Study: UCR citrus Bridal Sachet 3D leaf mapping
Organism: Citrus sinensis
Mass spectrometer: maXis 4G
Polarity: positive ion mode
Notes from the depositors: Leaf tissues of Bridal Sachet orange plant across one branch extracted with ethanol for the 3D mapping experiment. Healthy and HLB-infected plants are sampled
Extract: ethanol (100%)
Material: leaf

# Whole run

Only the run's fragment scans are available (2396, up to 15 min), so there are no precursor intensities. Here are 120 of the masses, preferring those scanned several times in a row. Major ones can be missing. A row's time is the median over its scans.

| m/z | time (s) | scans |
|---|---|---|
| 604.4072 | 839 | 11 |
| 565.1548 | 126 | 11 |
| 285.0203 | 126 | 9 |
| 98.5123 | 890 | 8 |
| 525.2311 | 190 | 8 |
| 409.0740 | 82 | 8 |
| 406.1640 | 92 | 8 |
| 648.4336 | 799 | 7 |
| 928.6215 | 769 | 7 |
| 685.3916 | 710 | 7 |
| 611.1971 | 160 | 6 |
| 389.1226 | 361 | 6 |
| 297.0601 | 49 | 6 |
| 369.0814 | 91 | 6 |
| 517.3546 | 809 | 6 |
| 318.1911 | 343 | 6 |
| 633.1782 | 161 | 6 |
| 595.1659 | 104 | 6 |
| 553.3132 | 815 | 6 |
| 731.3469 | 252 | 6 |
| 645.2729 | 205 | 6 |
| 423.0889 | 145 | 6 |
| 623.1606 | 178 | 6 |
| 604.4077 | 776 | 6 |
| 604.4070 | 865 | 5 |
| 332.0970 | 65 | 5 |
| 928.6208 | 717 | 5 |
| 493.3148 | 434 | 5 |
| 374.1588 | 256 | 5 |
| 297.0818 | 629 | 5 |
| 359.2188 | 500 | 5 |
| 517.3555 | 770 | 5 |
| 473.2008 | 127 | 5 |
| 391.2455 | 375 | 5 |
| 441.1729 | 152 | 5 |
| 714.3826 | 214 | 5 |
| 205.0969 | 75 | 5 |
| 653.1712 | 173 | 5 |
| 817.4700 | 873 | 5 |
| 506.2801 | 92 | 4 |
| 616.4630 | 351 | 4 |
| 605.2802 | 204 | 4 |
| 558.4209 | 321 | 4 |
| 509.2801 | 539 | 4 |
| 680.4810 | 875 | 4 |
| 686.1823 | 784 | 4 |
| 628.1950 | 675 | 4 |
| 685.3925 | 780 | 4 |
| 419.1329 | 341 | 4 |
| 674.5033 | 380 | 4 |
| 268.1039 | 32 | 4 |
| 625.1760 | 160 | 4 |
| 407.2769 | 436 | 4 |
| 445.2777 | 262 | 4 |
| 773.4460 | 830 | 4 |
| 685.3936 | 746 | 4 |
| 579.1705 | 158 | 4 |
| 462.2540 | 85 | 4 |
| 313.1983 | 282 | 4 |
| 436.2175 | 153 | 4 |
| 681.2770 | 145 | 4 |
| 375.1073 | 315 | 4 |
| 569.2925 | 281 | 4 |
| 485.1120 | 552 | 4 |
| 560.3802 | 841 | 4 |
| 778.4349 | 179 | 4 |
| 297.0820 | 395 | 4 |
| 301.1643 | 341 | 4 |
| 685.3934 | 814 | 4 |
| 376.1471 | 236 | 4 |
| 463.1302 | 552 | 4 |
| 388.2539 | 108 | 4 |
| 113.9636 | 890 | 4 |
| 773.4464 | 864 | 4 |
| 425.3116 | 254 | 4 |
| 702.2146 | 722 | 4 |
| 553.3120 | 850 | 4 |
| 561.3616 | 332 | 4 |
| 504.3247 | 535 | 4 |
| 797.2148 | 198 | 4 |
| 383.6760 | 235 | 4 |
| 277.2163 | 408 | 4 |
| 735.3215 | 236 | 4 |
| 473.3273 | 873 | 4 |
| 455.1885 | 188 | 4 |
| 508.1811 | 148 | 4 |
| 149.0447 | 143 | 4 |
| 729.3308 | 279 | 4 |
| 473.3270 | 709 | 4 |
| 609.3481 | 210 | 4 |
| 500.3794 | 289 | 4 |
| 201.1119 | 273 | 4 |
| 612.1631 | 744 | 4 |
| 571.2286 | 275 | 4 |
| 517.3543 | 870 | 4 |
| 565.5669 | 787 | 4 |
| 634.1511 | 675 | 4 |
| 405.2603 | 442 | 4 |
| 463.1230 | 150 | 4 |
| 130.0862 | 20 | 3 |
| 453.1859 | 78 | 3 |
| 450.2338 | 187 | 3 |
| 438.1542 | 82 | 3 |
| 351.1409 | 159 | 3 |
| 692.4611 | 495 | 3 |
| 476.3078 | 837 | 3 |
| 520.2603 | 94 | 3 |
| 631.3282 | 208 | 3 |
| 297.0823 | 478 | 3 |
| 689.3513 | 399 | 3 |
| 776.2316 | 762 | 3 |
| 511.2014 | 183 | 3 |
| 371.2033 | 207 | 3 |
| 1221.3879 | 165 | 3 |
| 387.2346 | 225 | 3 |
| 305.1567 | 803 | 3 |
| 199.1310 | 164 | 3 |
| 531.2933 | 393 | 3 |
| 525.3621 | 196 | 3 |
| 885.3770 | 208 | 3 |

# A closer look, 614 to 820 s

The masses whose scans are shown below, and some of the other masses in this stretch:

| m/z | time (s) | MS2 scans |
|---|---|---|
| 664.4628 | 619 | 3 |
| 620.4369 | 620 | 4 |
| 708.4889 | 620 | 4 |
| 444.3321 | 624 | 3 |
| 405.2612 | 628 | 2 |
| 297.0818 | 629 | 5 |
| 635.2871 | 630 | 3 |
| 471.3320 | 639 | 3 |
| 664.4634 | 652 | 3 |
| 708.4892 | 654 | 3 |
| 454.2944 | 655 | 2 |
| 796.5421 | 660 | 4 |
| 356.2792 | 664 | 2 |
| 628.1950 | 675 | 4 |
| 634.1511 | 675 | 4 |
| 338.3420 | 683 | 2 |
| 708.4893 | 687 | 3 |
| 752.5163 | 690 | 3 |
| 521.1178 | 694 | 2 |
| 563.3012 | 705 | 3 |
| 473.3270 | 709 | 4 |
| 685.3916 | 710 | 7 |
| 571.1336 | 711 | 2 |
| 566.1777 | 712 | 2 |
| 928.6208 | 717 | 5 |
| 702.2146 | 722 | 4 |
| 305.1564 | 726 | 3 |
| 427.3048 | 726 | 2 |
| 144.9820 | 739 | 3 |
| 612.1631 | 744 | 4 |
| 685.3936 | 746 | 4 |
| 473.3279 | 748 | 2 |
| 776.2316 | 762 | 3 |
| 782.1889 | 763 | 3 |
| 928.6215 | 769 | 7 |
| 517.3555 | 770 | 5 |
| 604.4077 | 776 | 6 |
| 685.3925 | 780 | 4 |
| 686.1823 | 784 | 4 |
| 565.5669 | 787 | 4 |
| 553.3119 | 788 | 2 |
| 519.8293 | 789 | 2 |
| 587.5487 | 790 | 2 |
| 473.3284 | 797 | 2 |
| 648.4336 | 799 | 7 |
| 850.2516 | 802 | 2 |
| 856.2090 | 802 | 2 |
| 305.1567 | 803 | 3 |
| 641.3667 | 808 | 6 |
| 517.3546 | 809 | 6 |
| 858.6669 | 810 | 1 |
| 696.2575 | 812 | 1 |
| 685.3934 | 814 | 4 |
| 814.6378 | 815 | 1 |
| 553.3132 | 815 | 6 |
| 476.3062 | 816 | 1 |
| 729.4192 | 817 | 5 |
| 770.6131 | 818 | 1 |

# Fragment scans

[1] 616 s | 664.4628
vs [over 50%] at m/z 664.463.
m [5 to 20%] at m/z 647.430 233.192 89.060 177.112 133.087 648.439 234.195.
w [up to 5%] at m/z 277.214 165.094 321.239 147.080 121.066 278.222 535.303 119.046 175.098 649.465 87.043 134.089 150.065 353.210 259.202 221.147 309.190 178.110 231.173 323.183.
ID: Likely formula C34H62O11 ([M+NH4]+, ion C34H66NO11+). Likely class: Benzene and substituted derivatives.
Ranked candidates for C34H62O11 [M+NH4]+: Oxtoxynol-10, CC(C)(C)CC(C)(C)c1ccc(OCCOCCOCCOCCOCCOCCOCCOCCOCCOCCO)cc1 0.57 | CCCCCCCCc1ccc(OCCOCCOCCOCCOCCOCCOCCOCCOCCOCCO)cc1 0.06 | CCCCCC(C)(C)c1ccc(OCCOCCOCCOCCOCCOCCOCCOCCOCCOCCO)cc1 0.04 | CC(C)(C)c1ccc(OCCOCCOCCOCCOCCOCCOCCOCCOCCOCCO)c(C(C)(C)C)c1 0.03 | none of these 0.30
Peaks: 87.043: C4H7O2+ | 89.060: C4H9O2+ | 121.066: C8H9O+ | 133.087: C6H13O3+ | 147.080: C10H11O+ | 177.112: C8H17O4+ | 231.173: C16H23O+ | 277.214: C18H29O2+ | 309.190: C14H29O7+ | 321.239: C20H33O3+ | 323.183: C18H27O5+ | 353.210: C23H29O3+ | 647.430: C34H63O11+ (loss of NH3) | 664.463: C34H66NO11+ precursor

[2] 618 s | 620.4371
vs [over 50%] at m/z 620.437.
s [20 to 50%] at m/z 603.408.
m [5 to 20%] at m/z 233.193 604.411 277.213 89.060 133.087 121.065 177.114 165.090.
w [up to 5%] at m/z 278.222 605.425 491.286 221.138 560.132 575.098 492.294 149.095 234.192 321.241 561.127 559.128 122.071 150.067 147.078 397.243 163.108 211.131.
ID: Ion formula C32H62NO10+; adduct and structure open. Likely class: Benzene and substituted derivatives.
Peaks: 89.060: C4H9O2+ | 121.065: C8H9O+ | 133.087: C6H13O3+ | 149.095: C10H13O+ | 165.090: C10H13O2+ | 211.131: C12H19O3+ | 221.138: C10H21O5+ | 277.213: C18H29O2+ | 321.241: C20H33O3+ | 397.243: C18H37O9+ | 491.286: C24H43O10+ (loss of C8H19N) | 603.408: C32H59O10+ (loss of NH3) | 620.437: C32H62NO10+ precursor

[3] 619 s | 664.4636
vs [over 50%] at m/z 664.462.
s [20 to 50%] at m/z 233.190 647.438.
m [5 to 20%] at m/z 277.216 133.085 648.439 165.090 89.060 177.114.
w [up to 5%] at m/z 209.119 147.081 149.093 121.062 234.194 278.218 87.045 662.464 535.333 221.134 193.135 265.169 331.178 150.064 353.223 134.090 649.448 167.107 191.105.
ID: Ion formula C34H66NO11+; adduct and structure open. Likely class: Benzene and substituted derivatives.
Peaks: 87.045: C4H7O2+ | 89.060: C4H9O2+ | 133.085: C6H13O3+ | 147.081: C10H11O+ | 165.090: C10H13O2+ | 167.107: C10H15O2+ | 191.105: C12H15O2+ | 233.190: C16H25O+ | 277.216: C18H29O2+ | 353.223: C27H29+ | 647.438: C34H63O11+ (loss of NH3) | 664.462: C34H66NO11+ precursor

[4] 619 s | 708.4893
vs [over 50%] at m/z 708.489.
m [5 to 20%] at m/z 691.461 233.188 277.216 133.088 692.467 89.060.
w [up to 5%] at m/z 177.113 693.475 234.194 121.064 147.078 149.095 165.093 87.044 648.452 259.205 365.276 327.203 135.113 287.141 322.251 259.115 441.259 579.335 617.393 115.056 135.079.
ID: Ion formula C36H70NO12+; adduct and structure open.
Peaks: 87.044: C4H7O2+ | 89.060: C4H9O2+ | 121.064: C8H9O+ | 135.079: C9H11O+ | 149.095: C10H13O+ | 177.113: C8H17O4+ | 233.188: C16H25O+ | 259.115: C12H19O6+ | 259.205: C18H27O+ | 277.216: C18H29O2+ | 287.141: C21H19O+ | 322.251: C23H32N+ | 579.335: C28H51O12+ (loss of C8H19N) | 691.461: C36H67O12+ (loss of NH3) | 708.489: C36H70NO12+ precursor

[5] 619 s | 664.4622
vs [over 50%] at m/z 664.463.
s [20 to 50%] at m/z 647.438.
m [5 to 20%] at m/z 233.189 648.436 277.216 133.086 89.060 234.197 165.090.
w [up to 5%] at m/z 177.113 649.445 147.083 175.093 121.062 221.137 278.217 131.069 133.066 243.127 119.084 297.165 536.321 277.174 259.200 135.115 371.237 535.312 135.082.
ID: Ion formula C34H66NO11+; adduct and structure open. Likely class: Benzene and substituted derivatives.
Peaks: 89.060: C4H9O2+ | 119.084: C9H11+ | 131.069: C6H11O3+ | 133.066: C9H9O+ | 133.086: C6H13O3+ | 135.115: C10H15+ | 165.090: C10H13O2+ | 221.137: C10H21O5+ | 233.189: C16H25O+ | 277.216: C18H29O2+ | 297.165: C23H21+ | 535.312: C26H47O11+ (loss of C8H19N) | 647.438: C34H63O11+ (loss of NH3) | 648.436: C33H62NO11+ (loss of CH4)

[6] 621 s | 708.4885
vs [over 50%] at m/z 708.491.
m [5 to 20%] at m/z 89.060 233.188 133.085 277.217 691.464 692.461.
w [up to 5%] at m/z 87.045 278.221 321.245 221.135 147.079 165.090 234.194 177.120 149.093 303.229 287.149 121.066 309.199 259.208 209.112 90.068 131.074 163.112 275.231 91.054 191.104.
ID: Ion formula C36H70NO12+; adduct and structure open.
Peaks: 87.045: C4H7O2+ | 89.060: C4H9O2+ | 91.054: C7H7+ | 121.066: C8H9O+ | 133.085: C6H13O3+ | 147.079: C10H11O+ | 163.112: C11H15O+ | 165.090: C10H13O2+ | 191.104: C12H15O2+ | 233.188: C16H25O+ | 277.217: C18H29O2+ | 287.149: C14H23O6+ | 303.229: C20H31O2+ | 691.464: C36H67O12+ (loss of NH3) | 692.461: C35H66NO12+ (loss of CH4) | 708.491: C36H70NO12+ precursor

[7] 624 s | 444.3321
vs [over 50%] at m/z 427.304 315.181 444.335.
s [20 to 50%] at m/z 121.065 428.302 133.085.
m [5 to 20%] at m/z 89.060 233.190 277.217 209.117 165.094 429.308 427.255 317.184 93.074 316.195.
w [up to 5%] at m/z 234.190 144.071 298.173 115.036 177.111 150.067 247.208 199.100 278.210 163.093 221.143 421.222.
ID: Ion formula C24H46NO6+; adduct and structure open. Likely class: Benzene and substituted derivatives.
Peaks: 121.065: C8H9O+ | 209.117: C12H17O3+ | 233.190: C16H25O+ | 315.181: C16H27O6+ (loss of C8H19N) | 427.304: C24H43O6+ (loss of NH3) | 428.302: C23H42NO6+ (loss of CH4) | 444.335: C24H46NO6+ precursor

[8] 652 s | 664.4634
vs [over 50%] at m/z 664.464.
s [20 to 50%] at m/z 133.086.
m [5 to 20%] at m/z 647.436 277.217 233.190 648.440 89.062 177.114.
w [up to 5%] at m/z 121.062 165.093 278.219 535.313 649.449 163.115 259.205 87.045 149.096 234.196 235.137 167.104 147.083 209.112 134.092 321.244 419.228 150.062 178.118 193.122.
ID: Ion formula C34H66NO11+; adduct and structure open. Likely class: Benzene and substituted derivatives.
Peaks: 133.086: C6H13O3+ | 149.096: C10H13O+ | 193.122: C12H17O2+ | 233.190: C16H25O+ | 259.205: C18H27O+ | 277.217: C18H29O2+ | 419.228: C20H35O9+ | 535.313: C26H47O11+ (loss of C8H19N) | 647.436: C34H63O11+ (loss of NH3) | 664.464: C34H66NO11+ precursor

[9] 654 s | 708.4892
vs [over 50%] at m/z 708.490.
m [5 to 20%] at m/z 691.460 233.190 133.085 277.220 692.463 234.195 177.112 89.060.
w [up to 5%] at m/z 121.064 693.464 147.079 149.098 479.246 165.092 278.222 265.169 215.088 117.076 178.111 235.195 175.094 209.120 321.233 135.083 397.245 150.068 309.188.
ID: Likely formula C36H66O12 ([M+NH4]+, ion C36H70NO12+).
Ranked candidates for C36H66O12 [M+NH4]+: Octoxynol-11, CC(C)(C)CC(C)(C)c1ccc(OCCOCCOCCOCCOCCOCCOCCOCCOCCOCCOCCO)cc1 0.51 | CCCCCCCCc1ccc(OCCOCCOCCOCCOCCOCCOCCOCCOCCOCCOCCO)cc1 0.11 | none of these 0.38
Peaks: 89.060: C4H9O2+ | 121.064: C8H9O+ | 133.085: C6H13O3+ | 147.079: C10H11O+ | 165.092: C10H13O2+ | 175.094: C8H15O4+ | 177.112: C8H17O4+ | 233.190: C16H25O+ | 309.188: C14H29O7+ | 397.245: C18H37O9+ | 479.246: C22H39O11+ | 691.460: C36H67O12+ (loss of NH3) | 708.490: C36H70NO12+ precursor

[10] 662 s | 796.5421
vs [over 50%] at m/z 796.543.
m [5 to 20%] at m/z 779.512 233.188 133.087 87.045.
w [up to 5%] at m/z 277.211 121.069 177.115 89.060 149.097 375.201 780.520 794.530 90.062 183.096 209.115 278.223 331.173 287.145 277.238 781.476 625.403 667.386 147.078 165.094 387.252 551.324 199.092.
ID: Ion formula C40H78NO14+; adduct and structure open.
Peaks: 87.045: C4H7O2+ | 89.060: C4H9O2+ | 133.087: C6H13O3+ | 149.097: C10H13O+ | 209.115: C12H17O3+ | 233.188: C16H25O+ | 277.238: C15H33O4+ | 287.145: C14H23O6+ | 331.173: C16H27O7+ | 375.201: C18H31O8+ | 387.252: C24H35O4+ | 667.386: C32H59O14+ (loss of C8H19N) | 779.512: C40H75O14+ (loss of NH3) | 796.543: C40H78NO14+ precursor

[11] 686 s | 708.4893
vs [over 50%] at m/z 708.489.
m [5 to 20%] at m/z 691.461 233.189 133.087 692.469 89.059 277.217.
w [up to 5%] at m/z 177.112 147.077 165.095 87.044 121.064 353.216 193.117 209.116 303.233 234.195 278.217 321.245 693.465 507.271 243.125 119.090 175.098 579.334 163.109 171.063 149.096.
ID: Ion formula C36H70NO12+; adduct and structure open.
Peaks: 87.044: C4H7O2+ | 89.059: C4H9O2+ | 121.064: C8H9O+ | 149.096: C10H13O+ | 177.112: C8H17O4+ | 209.116: C12H17O3+ | 233.189: C16H25O+ | 277.217: C18H29O2+ | 303.233: C20H31O2+ | 353.216: C16H33O8+ | 579.334: C28H51O12+ (loss of C8H19N) | 691.461: C36H67O12+ (loss of NH3) | 708.489: C36H70NO12+ precursor

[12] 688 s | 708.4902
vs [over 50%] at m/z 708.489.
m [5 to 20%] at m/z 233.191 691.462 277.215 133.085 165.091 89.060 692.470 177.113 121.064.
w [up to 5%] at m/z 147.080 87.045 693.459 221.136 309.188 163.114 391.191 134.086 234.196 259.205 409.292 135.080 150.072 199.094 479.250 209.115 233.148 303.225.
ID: Likely formula C36H66O12 ([M+NH4]+, ion C36H70NO12+).
Ranked candidates for C36H66O12 [M+NH4]+: Octoxynol-11, CC(C)(C)CC(C)(C)c1ccc(OCCOCCOCCOCCOCCOCCOCCOCCOCCOCCOCCO)cc1 0.51 | CCCCCCCCc1ccc(OCCOCCOCCOCCOCCOCCOCCOCCOCCOCCOCCO)cc1 0.11 | none of these 0.38
Peaks: 87.045: C4H7O2+ | 89.060: C4H9O2+ | 121.064: C8H9O+ | 133.085: C6H13O3+ | 135.080: C9H11O+ | 147.080: C10H11O+ | 165.091: C10H13O2+ | 177.113: C8H17O4+ | 199.094: C10H15O4+ | 209.115: C12H17O3+ | 221.136: C10H21O5+ | 233.191: C16H25O+ | 259.205: C18H27O+ | 277.215: C18H29O2+ | 309.188: C14H29O7+ | 479.250: C22H39O11+ | 691.462: C36H67O12+ (loss of NH3) | 708.489: C36H70NO12+ precursor

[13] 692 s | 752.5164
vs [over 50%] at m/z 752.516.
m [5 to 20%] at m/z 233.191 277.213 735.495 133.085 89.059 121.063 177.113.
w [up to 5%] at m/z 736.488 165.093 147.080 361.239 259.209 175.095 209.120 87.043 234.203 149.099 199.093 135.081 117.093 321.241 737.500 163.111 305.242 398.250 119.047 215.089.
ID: Ion formula C38H74NO13+; adduct and structure open.
Peaks: 87.043: C4H7O2+ | 89.059: C4H9O2+ | 121.063: C8H9O+ | 133.085: C6H13O3+ | 135.081: C9H11O+ | 147.080: C10H11O+ | 163.111: C11H15O+ | 175.095: C8H15O4+ | 177.113: C8H17O4+ | 215.089: C10H15O5+ | 233.191: C16H25O+ | 234.203: C12H28NO3+ | 277.213: C18H29O2+ | 321.241: C20H33O3+ | 736.488: C37H70NO13+ (loss of CH4) | 752.516: C38H74NO13+ precursor

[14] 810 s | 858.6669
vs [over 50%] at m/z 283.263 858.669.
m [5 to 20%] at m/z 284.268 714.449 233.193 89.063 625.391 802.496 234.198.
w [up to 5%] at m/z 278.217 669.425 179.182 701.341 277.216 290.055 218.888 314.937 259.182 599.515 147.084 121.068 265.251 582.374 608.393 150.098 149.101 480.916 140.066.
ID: Tentatively CCCCCCCCCCCCCCCC(=O)OCCOCCOCCOCCOCCOCCOCCOCCOCCOc1ccc(CCCCCCCC)cc1 or a related isomer (C48H88O11, [M+NH4]+). Likely class: Benzene and substituted derivatives. A better scan would help confirm this.
Ranked candidates for C48H88O11 [M+NH4]+: CCCCCCCCCCCCCCCC(=O)OCCOCCOCCOCCOCCOCCOCCOCCOCCOc1ccc(CCCCCCCC)cc1 0.38 | CCCCCCCCCCCCCCCC(=O)OCCOCCOCCOCCOCCOCCOCCOCCOCCOc1ccc(C(C)(C)CC(C)(C)C)cc1 (in silico) 0.03 | none of these 0.59
Peaks: 283.263: C18H35O2+ | 858.669: C48H92NO11+ precursor

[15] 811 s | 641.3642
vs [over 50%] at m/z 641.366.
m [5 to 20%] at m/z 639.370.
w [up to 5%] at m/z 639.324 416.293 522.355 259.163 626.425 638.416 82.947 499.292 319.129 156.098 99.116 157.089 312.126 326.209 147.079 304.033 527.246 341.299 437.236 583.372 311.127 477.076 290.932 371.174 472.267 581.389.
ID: Ion formula C32H58KO10+; adduct and structure open. Another ion of the same compound would help confirm this.

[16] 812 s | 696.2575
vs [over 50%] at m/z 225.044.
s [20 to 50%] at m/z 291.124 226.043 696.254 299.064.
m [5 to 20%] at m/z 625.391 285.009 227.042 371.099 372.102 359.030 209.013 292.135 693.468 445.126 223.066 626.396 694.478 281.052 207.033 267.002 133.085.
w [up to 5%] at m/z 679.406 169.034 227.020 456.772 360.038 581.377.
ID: Likely siloxane background ion.

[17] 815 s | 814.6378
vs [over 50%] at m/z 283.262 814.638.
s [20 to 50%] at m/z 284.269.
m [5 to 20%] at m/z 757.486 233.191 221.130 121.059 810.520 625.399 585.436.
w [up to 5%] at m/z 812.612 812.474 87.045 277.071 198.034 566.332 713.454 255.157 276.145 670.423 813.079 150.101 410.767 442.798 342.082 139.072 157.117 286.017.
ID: Likely formula C46H84O10 ([M+NH4]+, ion C46H88NO10+). A better scan would help confirm this.
Ranked candidates for C46H84O10 [M+NH4]+: CCCCCCCCCCCCCCCC(=O)OCCOCCOCCOCCOCCOCCOCCOCCOc1ccc(CCCCCCCC)cc1 0.40 | none of these 0.60
Peaks: 221.130: C17H17+ | 233.191: C16H25O+ | 277.071: C14H13O6+ | 283.262: C18H35O2+ | 585.436: C33H61O8+ | 814.638: C46H88NO10+ precursor

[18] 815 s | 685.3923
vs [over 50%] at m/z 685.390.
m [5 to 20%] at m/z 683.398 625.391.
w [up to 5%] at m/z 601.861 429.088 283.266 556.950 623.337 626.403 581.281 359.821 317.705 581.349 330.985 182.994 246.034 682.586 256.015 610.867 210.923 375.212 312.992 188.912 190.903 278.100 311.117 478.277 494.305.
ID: Ion formula C34H62KO11+; adduct and structure open. Another ion of the same compound would help confirm this.

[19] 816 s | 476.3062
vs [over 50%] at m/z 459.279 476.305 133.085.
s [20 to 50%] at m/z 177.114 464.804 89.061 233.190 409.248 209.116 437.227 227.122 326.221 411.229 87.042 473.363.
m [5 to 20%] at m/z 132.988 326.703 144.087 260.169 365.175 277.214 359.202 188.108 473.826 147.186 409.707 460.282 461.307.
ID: Best ion formula, uncertain: C20H46NO11+.

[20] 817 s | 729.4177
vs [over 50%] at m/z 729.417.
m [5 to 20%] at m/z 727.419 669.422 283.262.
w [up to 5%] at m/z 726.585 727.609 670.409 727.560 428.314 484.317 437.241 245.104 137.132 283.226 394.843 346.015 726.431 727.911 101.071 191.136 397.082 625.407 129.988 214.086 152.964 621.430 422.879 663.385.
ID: Ion formula C36H66KO12+; adduct and structure open. Another ion of the same compound would help confirm this.

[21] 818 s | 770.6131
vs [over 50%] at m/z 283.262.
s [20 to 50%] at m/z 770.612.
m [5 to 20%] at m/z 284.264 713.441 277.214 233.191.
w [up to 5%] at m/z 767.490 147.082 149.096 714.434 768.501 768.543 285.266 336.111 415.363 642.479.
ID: Tentatively CCCCCCCCCCCCCCCC(=O)OCCOCCOCCOCCOCCOCCOCCOc1ccc(CCCCCCCC)cc1 or a related isomer (C44H80O9, [M+NH4]+). Likely class: Benzene and substituted derivatives.
Ranked candidates for C44H80O9 [M+NH4]+: CCCCCCCCCCCCCCCC(=O)OCCOCCOCCOCCOCCOCCOCCOc1ccc(CCCCCCCC)cc1 0.42 | CCCCCCCCCCCCCCCC(=O)OCCOCCOCCOCCOCCOCCOCCOc1ccc(C(C)(C)CC(C)(C)C)cc1 (in silico) 0.03 | none of these 0.55
Peaks: 233.191: C16H25O+ | 277.214: C18H29O2+ | 283.262: C18H35O2+ | 770.612: C44H84NO9+ precursor

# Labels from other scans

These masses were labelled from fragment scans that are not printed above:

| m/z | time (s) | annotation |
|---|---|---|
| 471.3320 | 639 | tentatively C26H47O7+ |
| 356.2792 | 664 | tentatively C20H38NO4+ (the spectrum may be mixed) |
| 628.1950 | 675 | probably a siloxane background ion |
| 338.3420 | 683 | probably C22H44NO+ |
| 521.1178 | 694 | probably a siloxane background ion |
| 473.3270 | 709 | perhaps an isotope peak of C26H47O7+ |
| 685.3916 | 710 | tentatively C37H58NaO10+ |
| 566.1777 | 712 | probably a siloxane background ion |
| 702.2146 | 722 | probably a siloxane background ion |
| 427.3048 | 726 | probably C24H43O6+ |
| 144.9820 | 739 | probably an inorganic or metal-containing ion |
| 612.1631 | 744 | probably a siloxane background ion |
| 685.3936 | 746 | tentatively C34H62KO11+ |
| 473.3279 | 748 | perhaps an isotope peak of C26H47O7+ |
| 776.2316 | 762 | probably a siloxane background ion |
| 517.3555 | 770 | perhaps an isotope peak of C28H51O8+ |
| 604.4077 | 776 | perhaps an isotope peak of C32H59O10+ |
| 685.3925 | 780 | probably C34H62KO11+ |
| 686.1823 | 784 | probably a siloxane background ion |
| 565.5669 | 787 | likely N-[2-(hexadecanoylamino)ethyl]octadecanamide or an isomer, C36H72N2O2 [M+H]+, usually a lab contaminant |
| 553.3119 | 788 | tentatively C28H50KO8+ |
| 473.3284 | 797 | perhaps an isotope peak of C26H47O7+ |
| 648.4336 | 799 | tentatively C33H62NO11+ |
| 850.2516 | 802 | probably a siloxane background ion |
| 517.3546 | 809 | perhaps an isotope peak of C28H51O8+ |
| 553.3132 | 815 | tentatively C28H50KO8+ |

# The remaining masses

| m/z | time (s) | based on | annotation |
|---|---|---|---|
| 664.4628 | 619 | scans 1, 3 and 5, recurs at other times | probably C34H62O11 [M+NH4]+ (perhaps background, or a peak's tail) |
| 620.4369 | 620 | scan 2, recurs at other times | C32H62NO10+ (perhaps background, or a peak's tail) |
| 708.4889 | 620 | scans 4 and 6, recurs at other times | C36H70NO12+ (perhaps background, or a peak's tail) |
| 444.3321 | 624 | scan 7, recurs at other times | C24H46NO6+ (perhaps background, or a peak's tail) |
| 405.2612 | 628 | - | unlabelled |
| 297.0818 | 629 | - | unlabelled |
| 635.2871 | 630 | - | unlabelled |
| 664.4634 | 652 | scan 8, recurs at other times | C34H66NO11+ (perhaps background, or a peak's tail) |
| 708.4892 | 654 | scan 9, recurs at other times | probably C36H66O12 [M+NH4]+ (perhaps background, or a peak's tail) |
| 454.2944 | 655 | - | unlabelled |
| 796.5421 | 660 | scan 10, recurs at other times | C40H78NO14+ (perhaps background, or a peak's tail) |
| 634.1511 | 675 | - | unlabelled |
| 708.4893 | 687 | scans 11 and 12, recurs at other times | probably C36H66O12 [M+NH4]+ (perhaps background, or a peak's tail) |
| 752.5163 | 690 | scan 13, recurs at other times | C38H74NO13+ (perhaps background, or a peak's tail) |
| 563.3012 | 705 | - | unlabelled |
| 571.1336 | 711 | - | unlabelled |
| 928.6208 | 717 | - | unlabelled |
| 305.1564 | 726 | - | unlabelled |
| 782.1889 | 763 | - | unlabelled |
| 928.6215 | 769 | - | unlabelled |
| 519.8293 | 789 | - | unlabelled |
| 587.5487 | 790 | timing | probably [M+Na]+ of the molecule that gives 565.5669 (likely N-[2-(hexadecanoylamino)ethyl]octadecanamide or an isomer), usually a lab contaminant |
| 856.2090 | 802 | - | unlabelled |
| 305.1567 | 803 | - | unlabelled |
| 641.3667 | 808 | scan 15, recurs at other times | probably C32H58KO10+ (perhaps background, or a peak's tail) |
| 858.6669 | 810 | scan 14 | tentatively CCCCCCCCCCCCCCCC(=O)OCCOCCOCCOCCOCCOCCOCCOCCOCCOc1ccc(CCCCCCCC)cc1 or an isomer, C48H88O11 [M+NH4]+, usually a lab contaminant |
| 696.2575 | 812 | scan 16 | probably a siloxane background ion |
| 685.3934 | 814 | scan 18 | probably C34H62KO11+ |
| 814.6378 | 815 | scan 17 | probably C46H84O10 [M+NH4]+ |
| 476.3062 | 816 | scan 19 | tentatively C20H46NO11+ |
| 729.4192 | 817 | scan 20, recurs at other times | probably C36H66KO12+ (perhaps background, or a peak's tail) |
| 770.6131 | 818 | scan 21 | tentatively CCCCCCCCCCCCCCCC(=O)OCCOCCOCCOCCOCCOCCOCCOc1ccc(CCCCCCCC)cc1 or an isomer, C44H80O9 [M+NH4]+, usually a lab contaminant |

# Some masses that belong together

- At 787 s, 2 masses probably come from one molecule, likely N-[2-(hexadecanoylamino)ethyl]octadecanamide or an isomer (C36H72N2O2), usually a lab contaminant: 565.5669 [M+H]+ and 587.5487 [M+Na]+.